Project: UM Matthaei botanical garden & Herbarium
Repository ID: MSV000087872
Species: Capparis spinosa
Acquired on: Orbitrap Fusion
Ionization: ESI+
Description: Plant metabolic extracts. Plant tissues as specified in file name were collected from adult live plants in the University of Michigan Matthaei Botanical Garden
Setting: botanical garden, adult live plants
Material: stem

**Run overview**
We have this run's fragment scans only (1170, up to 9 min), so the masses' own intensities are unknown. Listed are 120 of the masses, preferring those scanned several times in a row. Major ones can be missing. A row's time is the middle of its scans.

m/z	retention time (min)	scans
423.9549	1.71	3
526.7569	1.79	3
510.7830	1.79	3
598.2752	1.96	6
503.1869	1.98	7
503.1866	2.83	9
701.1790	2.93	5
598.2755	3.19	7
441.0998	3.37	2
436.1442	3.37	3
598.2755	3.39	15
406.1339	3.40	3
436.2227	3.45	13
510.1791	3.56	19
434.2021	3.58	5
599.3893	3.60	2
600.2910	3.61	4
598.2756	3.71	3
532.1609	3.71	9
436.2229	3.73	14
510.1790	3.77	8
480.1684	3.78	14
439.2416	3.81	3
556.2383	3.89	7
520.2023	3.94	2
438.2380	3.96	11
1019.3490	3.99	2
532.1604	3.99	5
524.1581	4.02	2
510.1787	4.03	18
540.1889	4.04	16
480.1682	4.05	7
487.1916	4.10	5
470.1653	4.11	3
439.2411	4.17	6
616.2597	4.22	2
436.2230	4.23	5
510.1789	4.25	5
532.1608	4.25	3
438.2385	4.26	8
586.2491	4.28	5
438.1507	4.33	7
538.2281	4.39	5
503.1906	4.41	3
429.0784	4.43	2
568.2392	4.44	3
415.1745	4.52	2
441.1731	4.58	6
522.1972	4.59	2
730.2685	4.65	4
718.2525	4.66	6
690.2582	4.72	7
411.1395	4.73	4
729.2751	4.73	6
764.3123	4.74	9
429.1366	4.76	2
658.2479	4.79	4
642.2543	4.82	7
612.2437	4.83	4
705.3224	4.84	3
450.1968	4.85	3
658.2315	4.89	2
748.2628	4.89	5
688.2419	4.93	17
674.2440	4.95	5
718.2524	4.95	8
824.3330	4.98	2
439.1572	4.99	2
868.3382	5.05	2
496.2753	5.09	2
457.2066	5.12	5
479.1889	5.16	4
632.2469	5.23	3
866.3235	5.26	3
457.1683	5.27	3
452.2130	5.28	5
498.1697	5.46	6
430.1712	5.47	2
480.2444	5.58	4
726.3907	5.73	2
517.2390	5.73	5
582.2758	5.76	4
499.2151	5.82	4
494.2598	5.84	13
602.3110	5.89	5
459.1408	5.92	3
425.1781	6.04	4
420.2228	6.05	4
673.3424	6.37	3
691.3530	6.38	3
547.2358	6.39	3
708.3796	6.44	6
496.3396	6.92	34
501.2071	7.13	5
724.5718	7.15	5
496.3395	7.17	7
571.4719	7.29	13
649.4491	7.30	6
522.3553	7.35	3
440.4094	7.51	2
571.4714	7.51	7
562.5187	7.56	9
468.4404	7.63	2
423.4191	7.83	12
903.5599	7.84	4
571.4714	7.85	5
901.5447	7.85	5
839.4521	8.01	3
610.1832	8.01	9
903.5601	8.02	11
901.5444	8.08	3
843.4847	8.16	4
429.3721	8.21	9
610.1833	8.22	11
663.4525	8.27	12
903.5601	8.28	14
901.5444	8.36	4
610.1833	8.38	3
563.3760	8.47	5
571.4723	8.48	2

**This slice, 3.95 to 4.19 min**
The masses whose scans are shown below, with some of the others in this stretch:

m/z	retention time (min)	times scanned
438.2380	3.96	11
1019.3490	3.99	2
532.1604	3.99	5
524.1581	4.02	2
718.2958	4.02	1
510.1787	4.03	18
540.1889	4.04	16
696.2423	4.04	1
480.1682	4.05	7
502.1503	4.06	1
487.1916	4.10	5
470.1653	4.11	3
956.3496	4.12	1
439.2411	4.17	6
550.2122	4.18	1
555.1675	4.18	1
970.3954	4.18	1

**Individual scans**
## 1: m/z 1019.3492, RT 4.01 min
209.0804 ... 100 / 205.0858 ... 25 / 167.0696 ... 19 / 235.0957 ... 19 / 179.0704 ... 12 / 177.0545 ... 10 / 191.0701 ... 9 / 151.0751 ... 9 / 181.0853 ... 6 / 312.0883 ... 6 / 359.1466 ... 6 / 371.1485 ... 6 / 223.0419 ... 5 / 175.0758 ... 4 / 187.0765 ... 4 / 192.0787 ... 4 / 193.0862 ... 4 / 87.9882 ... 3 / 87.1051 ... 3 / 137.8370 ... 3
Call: Likely formula C24H31NO9S ([2M+H]+, ion C48H63N2O18S2+). Another ion of the same compound would help confirm this. Confidence 0.80.
Peaks: 235.0957: C13H15O4+; 223.0419: C11H11O3S+; 209.0804: C11H13O4+; 205.0858: C12H13O3+; 191.0701: C11H11O3+; 181.0853: C10H13O3+; 179.0704: C10H11O3+; 177.0545: C10H9O3+; 175.0758: C11H11O2+; 167.0696: C9H11O3+; 151.0751: C9H11O2+

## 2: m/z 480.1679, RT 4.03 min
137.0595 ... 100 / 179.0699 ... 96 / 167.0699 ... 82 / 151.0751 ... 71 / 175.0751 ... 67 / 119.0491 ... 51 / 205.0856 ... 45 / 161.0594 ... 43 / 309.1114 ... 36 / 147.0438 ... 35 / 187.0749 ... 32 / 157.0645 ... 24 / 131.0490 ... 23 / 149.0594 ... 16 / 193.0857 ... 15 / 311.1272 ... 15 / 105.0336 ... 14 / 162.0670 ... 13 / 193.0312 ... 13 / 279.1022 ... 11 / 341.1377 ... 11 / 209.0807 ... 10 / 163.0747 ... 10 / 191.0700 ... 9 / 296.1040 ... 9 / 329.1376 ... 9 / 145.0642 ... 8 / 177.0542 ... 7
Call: Best ion formula, uncertain: C23H30NO8S+. Confidence 0.79.
Peaks: 341.1377: C20H21O5+; 329.1376: C19H21O5+; 311.1272: C19H19O4+; 309.1114: C19H17O4+; 279.1022: C18H15O3+; 209.0807: C11H13O4+; 205.0856: C12H13O3+; 193.0857: C11H13O3+; 193.0312: C10H9O2S+; 191.0700: C11H11O3+; 187.0749: C12H11O2+; 179.0699: C10H11O3+; 177.0542: C10H9O3+; 175.0751: C11H11O2+; 167.0699: C9H11O3+; 163.0747: C10H11O2+; 162.0670: C10H10O2+•; 161.0594: C10H9O2+; 157.0645: C11H9O+; 151.0751: C9H11O2+; 149.0594: C9H9O2+; 147.0438: C9H7O2+; 145.0642: C10H9O+; 137.0595: C8H9O2+; 131.0490: C9H7O+; 119.0491: C8H7O+; 105.0336: C7H5O+

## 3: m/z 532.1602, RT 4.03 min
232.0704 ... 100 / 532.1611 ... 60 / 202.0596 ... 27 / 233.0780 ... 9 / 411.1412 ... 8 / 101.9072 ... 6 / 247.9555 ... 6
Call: Likely formula C24H31NO9S ([M+Na]+, ion C24H31NNaO9S+). A better scan would help confirm this. Confidence 0.86.
Chance of each structure for C24H31NO9S [M+Na]+: 0.17 COc1cc(C(SCC(N)C(=O)O)C(CO)Oc2c(OC)cc(C=CCO)cc2OC)ccc1O (in silico); 0.83 not listed
Peaks: 532.1611: C24H31NNaO9S+ (precursor); 233.0780: C11H14NaO4+; 232.0704: C11H13NaO4+•; 202.0596: C10H11NaO3+•

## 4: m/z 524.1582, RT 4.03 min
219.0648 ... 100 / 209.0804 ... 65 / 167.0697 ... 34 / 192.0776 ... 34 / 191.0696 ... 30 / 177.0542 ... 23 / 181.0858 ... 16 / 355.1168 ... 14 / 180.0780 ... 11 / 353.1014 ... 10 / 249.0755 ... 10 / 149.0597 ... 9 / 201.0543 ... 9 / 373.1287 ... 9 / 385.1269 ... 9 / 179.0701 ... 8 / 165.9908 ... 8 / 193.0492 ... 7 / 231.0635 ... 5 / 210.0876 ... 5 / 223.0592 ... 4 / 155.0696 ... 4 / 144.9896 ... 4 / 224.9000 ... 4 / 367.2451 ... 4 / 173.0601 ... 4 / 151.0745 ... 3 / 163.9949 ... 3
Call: Best ion formula, uncertain: C24H30NO10S+. Confidence 0.78.
Peaks: 385.1269: C21H21O7+; 373.1287: C20H21O7+; 355.1168: C20H19O6+; 353.1014: C20H17O6+; 249.0755: C13H13O5+; 223.0592: C11H11O5+; 219.0648: C12H11O4+; 209.0804: C11H13O4+; 201.0543: C12H9O3+; 193.0492: C10H9O4+; 192.0776: C11H12O3+•; 191.0696: C11H11O3+; 181.0858: C10H13O3+; 180.0780: C10H12O3+•; 179.0701: C10H11O3+; 177.0542: C10H9O3+; 167.0697: C9H11O3+; 155.0696: C8H11O3+; 149.0597: C9H9O2+

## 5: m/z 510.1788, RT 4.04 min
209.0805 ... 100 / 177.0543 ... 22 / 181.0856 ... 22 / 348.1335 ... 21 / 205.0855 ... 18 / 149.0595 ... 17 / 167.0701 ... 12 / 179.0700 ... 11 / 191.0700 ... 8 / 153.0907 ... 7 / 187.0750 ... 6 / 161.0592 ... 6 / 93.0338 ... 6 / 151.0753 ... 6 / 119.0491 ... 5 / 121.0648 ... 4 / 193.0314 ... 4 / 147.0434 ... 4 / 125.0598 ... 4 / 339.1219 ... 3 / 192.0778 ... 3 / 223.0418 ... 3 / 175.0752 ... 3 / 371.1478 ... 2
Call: Comes out with scan 1, and together they fit one molecule, C24H31NO9S, as [2M+H]+ there and [M+H]+ here. So this ion is probably C24H32NO9S+.
Peaks: 209.0805: C11H13O4+; 205.0855: C12H13O3+; 191.0700: C11H11O3+; 187.0750: C12H11O2+; 181.0856: C10H13O3+; 179.0700: C10H11O3+; 177.0543: C10H9O3+; 167.0701: C9H11O3+; 161.0592: C10H9O2+; 153.0907: C9H13O2+; 151.0753: C9H11O2+; 149.0595: C9H9O2+; 119.0491: C8H7O+; 93.0338: C6H5O+

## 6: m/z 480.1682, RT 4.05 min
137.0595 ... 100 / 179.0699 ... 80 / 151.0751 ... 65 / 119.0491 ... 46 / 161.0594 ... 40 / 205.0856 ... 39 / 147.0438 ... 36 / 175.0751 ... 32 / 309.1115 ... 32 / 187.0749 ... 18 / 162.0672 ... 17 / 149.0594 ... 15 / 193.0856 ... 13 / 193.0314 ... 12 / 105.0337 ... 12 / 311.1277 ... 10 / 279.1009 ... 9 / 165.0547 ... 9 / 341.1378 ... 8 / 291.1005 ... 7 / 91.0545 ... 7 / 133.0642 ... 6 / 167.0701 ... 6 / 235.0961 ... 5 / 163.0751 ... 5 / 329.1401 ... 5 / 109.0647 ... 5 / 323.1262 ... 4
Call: Best ion formula, uncertain: C23H30NO8S+. Confidence 0.79.
Peaks: 341.1378: C20H21O5+; 329.1401: C16H25O5S+; 323.1262: C20H19O4+; 311.1277: C19H19O4+; 309.1115: C19H17O4+; 279.1009: C18H15O3+; 235.0961: C13H15O4+; 205.0856: C12H13O3+; 193.0856: C11H13O3+; 193.0314: C10H9O2S+; 187.0749: C12H11O2+; 179.0699: C10H11O3+; 175.0751: C11H11O2+; 167.0701: C9H11O3+; 165.0547: C9H9O3+; 163.0751: C10H11O2+; 162.0672: C10H10O2+•; 161.0594: C10H9O2+; 151.0751: C9H11O2+; 149.0594: C9H9O2+; 147.0438: C9H7O2+; 137.0595: C8H9O2+; 133.0642: C9H9O+; 119.0491: C8H7O+; 109.0647: C7H9O+; 105.0337: C7H5O+; 91.0545: C7H7+

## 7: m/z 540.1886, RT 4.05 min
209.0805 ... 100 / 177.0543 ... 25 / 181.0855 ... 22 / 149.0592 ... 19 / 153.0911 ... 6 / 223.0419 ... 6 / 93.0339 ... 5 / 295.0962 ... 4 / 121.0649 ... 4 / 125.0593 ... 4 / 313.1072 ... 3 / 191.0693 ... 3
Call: Fragments with one fitting formula: 93.0339 C6H5O+. Formula candidates: C28H30NO10+ 0.19; C25H34NO10S+ 0.10.

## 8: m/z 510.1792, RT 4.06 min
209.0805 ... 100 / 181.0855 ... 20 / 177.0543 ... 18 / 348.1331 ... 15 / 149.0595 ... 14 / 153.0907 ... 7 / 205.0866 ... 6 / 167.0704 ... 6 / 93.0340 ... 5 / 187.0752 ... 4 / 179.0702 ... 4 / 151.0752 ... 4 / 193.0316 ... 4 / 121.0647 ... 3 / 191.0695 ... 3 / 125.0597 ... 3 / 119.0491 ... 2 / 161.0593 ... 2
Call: Elutes with scan 1, and the two masses fit one molecule, C24H31NO9S, as [2M+H]+ there and [M+H]+ here. That would make the ion C24H32NO9S+.
Peaks: 209.0805: C11H13O4+; 205.0866: C12H13O3+; 187.0752: C12H11O2+; 181.0855: C10H13O3+; 177.0543: C10H9O3+; 167.0704: C9H11O3+; 153.0907: C9H13O2+; 149.0595: C9H9O2+; 93.0340: C6H5O+

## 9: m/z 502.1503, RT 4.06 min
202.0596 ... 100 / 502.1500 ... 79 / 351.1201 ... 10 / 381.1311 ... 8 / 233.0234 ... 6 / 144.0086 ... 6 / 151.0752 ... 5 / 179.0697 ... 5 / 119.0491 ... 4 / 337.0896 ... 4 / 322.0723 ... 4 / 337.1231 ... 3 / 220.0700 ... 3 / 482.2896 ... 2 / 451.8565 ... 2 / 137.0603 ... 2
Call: Likely formula C23H29NO8S ([M+Na]+, ion C23H29NNaO8S+). Another ion of the same compound would help confirm this. Confidence 0.74.
Peaks: 502.1500: C23H29NNaO8S+ (precursor); 351.1201: C19H20NaO5+; 202.0596: C10H11NaO3+•; 179.0697: C10H11O3+; 151.0752: C9H11O2+; 119.0491: C8H7O+

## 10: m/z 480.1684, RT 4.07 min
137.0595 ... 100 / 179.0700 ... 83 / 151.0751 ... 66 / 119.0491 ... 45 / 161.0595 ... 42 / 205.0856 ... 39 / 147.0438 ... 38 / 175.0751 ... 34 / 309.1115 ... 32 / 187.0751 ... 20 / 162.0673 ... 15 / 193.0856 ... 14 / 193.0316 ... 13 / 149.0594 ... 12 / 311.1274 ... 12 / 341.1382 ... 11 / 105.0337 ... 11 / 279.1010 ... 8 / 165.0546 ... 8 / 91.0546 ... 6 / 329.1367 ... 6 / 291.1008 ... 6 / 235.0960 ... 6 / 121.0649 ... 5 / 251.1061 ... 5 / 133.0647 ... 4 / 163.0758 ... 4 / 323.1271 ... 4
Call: Comes out with scan 9, and the two masses fit one molecule, C23H29NO8S, as [M+Na]+ there and [M+H]+ here. So this ion is probably C23H30NO8S+.
Peaks: 341.1382: C20H21O5+; 329.1367: C19H21O5+; 311.1274: C19H19O4+; 309.1115: C19H17O4+; 279.1010: C18H15O3+; 251.1061: C17H15O2+; 235.0960: C13H15O4+; 205.0856: C12H13O3+; 193.0856: C11H13O3+; 193.0316: C10H9O2S+; 187.0751: C12H11O2+; 179.0700: C10H11O3+; 175.0751: C11H11O2+; 165.0546: C9H9O3+; 163.0758: C10H11O2+; 162.0673: C10H10O2+•; 161.0595: C10H9O2+; 151.0751: C9H11O2+; 149.0594: C9H9O2+; 147.0438: C9H7O2+; 137.0595: C8H9O2+; 133.0647: C9H9O+; 121.0649: C8H9O+; 119.0491: C8H7O+; 105.0337: C7H5O+; 91.0546: C7H7+

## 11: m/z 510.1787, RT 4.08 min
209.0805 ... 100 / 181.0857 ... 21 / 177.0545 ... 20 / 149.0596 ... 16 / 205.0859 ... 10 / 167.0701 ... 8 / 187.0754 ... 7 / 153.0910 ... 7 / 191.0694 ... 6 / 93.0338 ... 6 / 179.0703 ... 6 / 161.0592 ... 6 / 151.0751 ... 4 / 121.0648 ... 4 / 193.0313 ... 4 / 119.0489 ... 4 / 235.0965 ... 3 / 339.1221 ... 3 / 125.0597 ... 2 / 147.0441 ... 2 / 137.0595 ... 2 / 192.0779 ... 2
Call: Elutes with scan 1, and the two masses fit one molecule, C24H31NO9S, as [2M+H]+ there and [M+H]+ here. So this ion is probably C24H32NO9S+.
Peaks: 209.0805: C11H13O4+; 205.0859: C12H13O3+; 191.0694: C11H11O3+; 187.0754: C12H11O2+; 181.0857: C10H13O3+; 179.0703: C10H11O3+; 177.0545: C10H9O3+; 167.0701: C9H11O3+; 161.0592: C10H9O2+; 153.0910: C9H13O2+; 151.0751: C9H11O2+; 149.0596: C9H9O2+; 121.0648: C8H9O+; 93.0338: C6H5O+

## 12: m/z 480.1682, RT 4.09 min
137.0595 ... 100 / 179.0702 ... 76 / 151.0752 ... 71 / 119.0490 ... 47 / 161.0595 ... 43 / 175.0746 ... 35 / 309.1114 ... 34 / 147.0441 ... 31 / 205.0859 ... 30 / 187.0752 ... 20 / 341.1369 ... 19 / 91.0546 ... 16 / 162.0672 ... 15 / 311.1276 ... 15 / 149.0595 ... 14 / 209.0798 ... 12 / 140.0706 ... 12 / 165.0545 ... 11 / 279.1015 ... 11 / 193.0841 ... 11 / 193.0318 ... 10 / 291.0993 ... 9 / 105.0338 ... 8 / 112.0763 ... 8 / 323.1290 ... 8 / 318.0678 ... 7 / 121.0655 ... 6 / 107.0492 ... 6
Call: Appears at about the same time as scan 9, and the two masses fit one molecule, C23H29NO8S, as [M+Na]+ there and [M+H]+ here. So this ion is probably C23H30NO8S+.
Chance of each structure for C23H29NO8S [M+H]+: 0.16 COc1cc(C(SCC(N)C(=O)O)C(CO)Oc2ccc(C=CCO)cc2OC)ccc1O (in silico); 0.84 not listed
Peaks: 341.1369: C20H21O5+; 311.1276: C19H19O4+; 309.1114: C19H17O4+; 279.1015: C18H15O3+; 209.0798: C11H13O4+; 205.0859: C12H13O3+; 193.0318: C10H9O2S+; 187.0752: C12H11O2+; 179.0702: C10H11O3+; 175.0746: C11H11O2+; 165.0545: C9H9O3+; 162.0672: C10H10O2+•; 161.0595: C10H9O2+; 151.0752: C9H11O2+; 149.0595: C9H9O2+; 147.0441: C9H7O2+; 140.0706: C7H10NO2+; 137.0595: C8H9O2+; 121.0655: C8H9O+; 119.0490: C8H7O+; 112.0763: C6H10NO+; 107.0492: C7H7O+; 105.0338: C7H5O+; 91.0546: C7H7+

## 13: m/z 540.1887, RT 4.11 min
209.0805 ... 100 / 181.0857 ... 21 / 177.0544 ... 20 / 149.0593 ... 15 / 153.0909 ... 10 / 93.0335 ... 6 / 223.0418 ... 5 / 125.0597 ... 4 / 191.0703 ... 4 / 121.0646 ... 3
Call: Fragments with one fitting formula: 93.0335 C6H5O+. Formula candidates: C28H30NO10+ 0.19.

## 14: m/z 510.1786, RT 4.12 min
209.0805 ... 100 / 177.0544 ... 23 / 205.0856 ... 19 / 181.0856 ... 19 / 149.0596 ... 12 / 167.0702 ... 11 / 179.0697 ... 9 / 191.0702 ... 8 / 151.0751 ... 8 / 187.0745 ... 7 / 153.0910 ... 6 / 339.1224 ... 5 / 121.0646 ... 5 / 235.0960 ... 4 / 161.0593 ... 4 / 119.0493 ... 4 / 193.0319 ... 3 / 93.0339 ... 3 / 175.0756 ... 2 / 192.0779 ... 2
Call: Comes out with scan 1, and the two masses fit one molecule, C24H31NO9S, as [2M+H]+ there and [M+H]+ here. So this ion is probably C24H32NO9S+.
Peaks: 339.1224: C20H19O5+; 235.0960: C13H15O4+; 209.0805: C11H13O4+; 205.0856: C12H13O3+; 191.0702: C11H11O3+; 187.0745: C12H11O2+; 181.0856: C10H13O3+; 179.0697: C10H11O3+; 177.0544: C10H9O3+; 167.0702: C9H11O3+; 153.0910: C9H13O2+; 151.0751: C9H11O2+; 149.0596: C9H9O2+; 121.0646: C8H9O+

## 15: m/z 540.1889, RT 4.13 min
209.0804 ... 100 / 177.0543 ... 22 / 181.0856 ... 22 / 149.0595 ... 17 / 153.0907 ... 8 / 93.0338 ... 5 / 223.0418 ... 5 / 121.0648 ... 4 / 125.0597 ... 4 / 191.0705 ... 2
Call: Fragments with one fitting formula: 93.0338 C6H5O+. Formula candidates: C25H34NO10S+ 0.16; C28H30NO10+ 0.16.

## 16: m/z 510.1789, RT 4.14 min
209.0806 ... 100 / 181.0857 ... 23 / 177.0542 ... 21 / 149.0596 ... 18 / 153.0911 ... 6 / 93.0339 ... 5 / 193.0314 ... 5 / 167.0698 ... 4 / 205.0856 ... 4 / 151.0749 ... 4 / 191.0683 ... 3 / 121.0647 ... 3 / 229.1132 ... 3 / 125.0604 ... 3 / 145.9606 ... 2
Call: Appears at about the same time as scan 1, and together they fit one molecule, C24H31NO9S, as [2M+H]+ there and [M+H]+ here. That would make the ion C24H32NO9S+.
Peaks: 209.0806: C11H13O4+; 205.0856: C12H13O3+; 193.0314: C10H9O2S+; 181.0857: C10H13O3+; 177.0542: C10H9O3+; 167.0698: C9H11O3+; 153.0911: C9H13O2+; 149.0596: C9H9O2+; 93.0339: C6H5O+

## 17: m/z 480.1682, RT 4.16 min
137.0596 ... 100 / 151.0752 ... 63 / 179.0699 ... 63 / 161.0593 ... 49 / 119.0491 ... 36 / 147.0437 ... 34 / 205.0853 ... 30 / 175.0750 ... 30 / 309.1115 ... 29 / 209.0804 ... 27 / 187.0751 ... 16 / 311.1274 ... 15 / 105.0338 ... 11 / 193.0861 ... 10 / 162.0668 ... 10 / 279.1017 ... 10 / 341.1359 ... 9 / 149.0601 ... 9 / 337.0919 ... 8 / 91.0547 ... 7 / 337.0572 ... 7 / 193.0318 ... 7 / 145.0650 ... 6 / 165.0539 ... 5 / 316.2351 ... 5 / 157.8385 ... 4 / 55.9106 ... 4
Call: Comes out with scan 9, and the two masses fit one molecule, C23H29NO8S, as [M+Na]+ there and [M+H]+ here. That would make the ion C23H30NO8S+.
Peaks: 337.0919: C16H17O8+; 311.1274: C19H19O4+; 309.1115: C19H17O4+; 279.1017: C18H15O3+; 209.0804: C11H13O4+; 205.0853: C12H13O3+; 193.0861: C11H13O3+; 193.0318: C10H9O2S+; 187.0751: C12H11O2+; 179.0699: C10H11O3+; 175.0750: C11H11O2+; 165.0539: C9H9O3+; 161.0593: C10H9O2+; 151.0752: C9H11O2+; 149.0601: C9H9O2+; 147.0437: C9H7O2+; 145.0650: C10H9O+; 137.0596: C8H9O2+; 119.0491: C8H7O+; 105.0338: C7H5O+; 91.0547: C7H7+

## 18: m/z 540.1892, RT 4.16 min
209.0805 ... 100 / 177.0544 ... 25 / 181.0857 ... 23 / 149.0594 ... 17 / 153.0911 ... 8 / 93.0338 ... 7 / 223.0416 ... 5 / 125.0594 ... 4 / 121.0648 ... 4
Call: Fragments with one fitting formula: 93.0338 C6H5O+. Formula candidates: C28H30NO10+ 0.15.

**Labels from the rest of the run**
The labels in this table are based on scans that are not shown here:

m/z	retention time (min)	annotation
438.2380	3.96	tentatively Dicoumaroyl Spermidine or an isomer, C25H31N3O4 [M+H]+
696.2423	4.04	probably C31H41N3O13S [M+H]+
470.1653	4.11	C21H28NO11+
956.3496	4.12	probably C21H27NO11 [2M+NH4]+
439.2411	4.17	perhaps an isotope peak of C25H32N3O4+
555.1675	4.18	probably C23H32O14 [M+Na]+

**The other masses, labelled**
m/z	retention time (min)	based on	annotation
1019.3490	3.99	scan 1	probably C24H31NO9S [2M+H]+
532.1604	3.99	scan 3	probably C24H31NO9S [M+Na]+
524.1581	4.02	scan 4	tentatively C24H30NO10S+
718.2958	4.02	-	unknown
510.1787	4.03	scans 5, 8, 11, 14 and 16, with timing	probably [M+H]+ of the molecule that gives 532.1604 (C24H31NO9S)
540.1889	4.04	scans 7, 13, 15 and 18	unknown
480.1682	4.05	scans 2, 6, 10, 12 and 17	probably C23H29NO8S [M+H]+
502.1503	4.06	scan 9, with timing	probably [M+Na]+ of the molecule that gives 480.1682 (C23H29NO8S)
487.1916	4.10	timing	probably [M+NH4]+ of the molecule that gives 956.3496 (C21H27NO11)
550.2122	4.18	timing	probably [M+NH4]+ of the molecule that gives 555.1675 (C23H32O14)
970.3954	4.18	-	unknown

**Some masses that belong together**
- At 3.99 min, 2 masses probably come from one molecule, C24H31NO9S: 532.1604 [M+Na]+ and 510.1787 [M+H]+.
- At 4.05 min, 2 masses probably come from one molecule, C23H29NO8S: 480.1682 [M+H]+ and 502.1503 [M+Na]+.
- At 4.12 min, 2 masses probably come from one molecule, C21H27NO11: 956.3496 [2M+NH4]+ and 487.1916 [M+NH4]+.
- At 4.18 min, 2 masses probably come from one molecule, C23H32O14: 555.1675 [M+Na]+ and 550.2122 [M+NH4]+.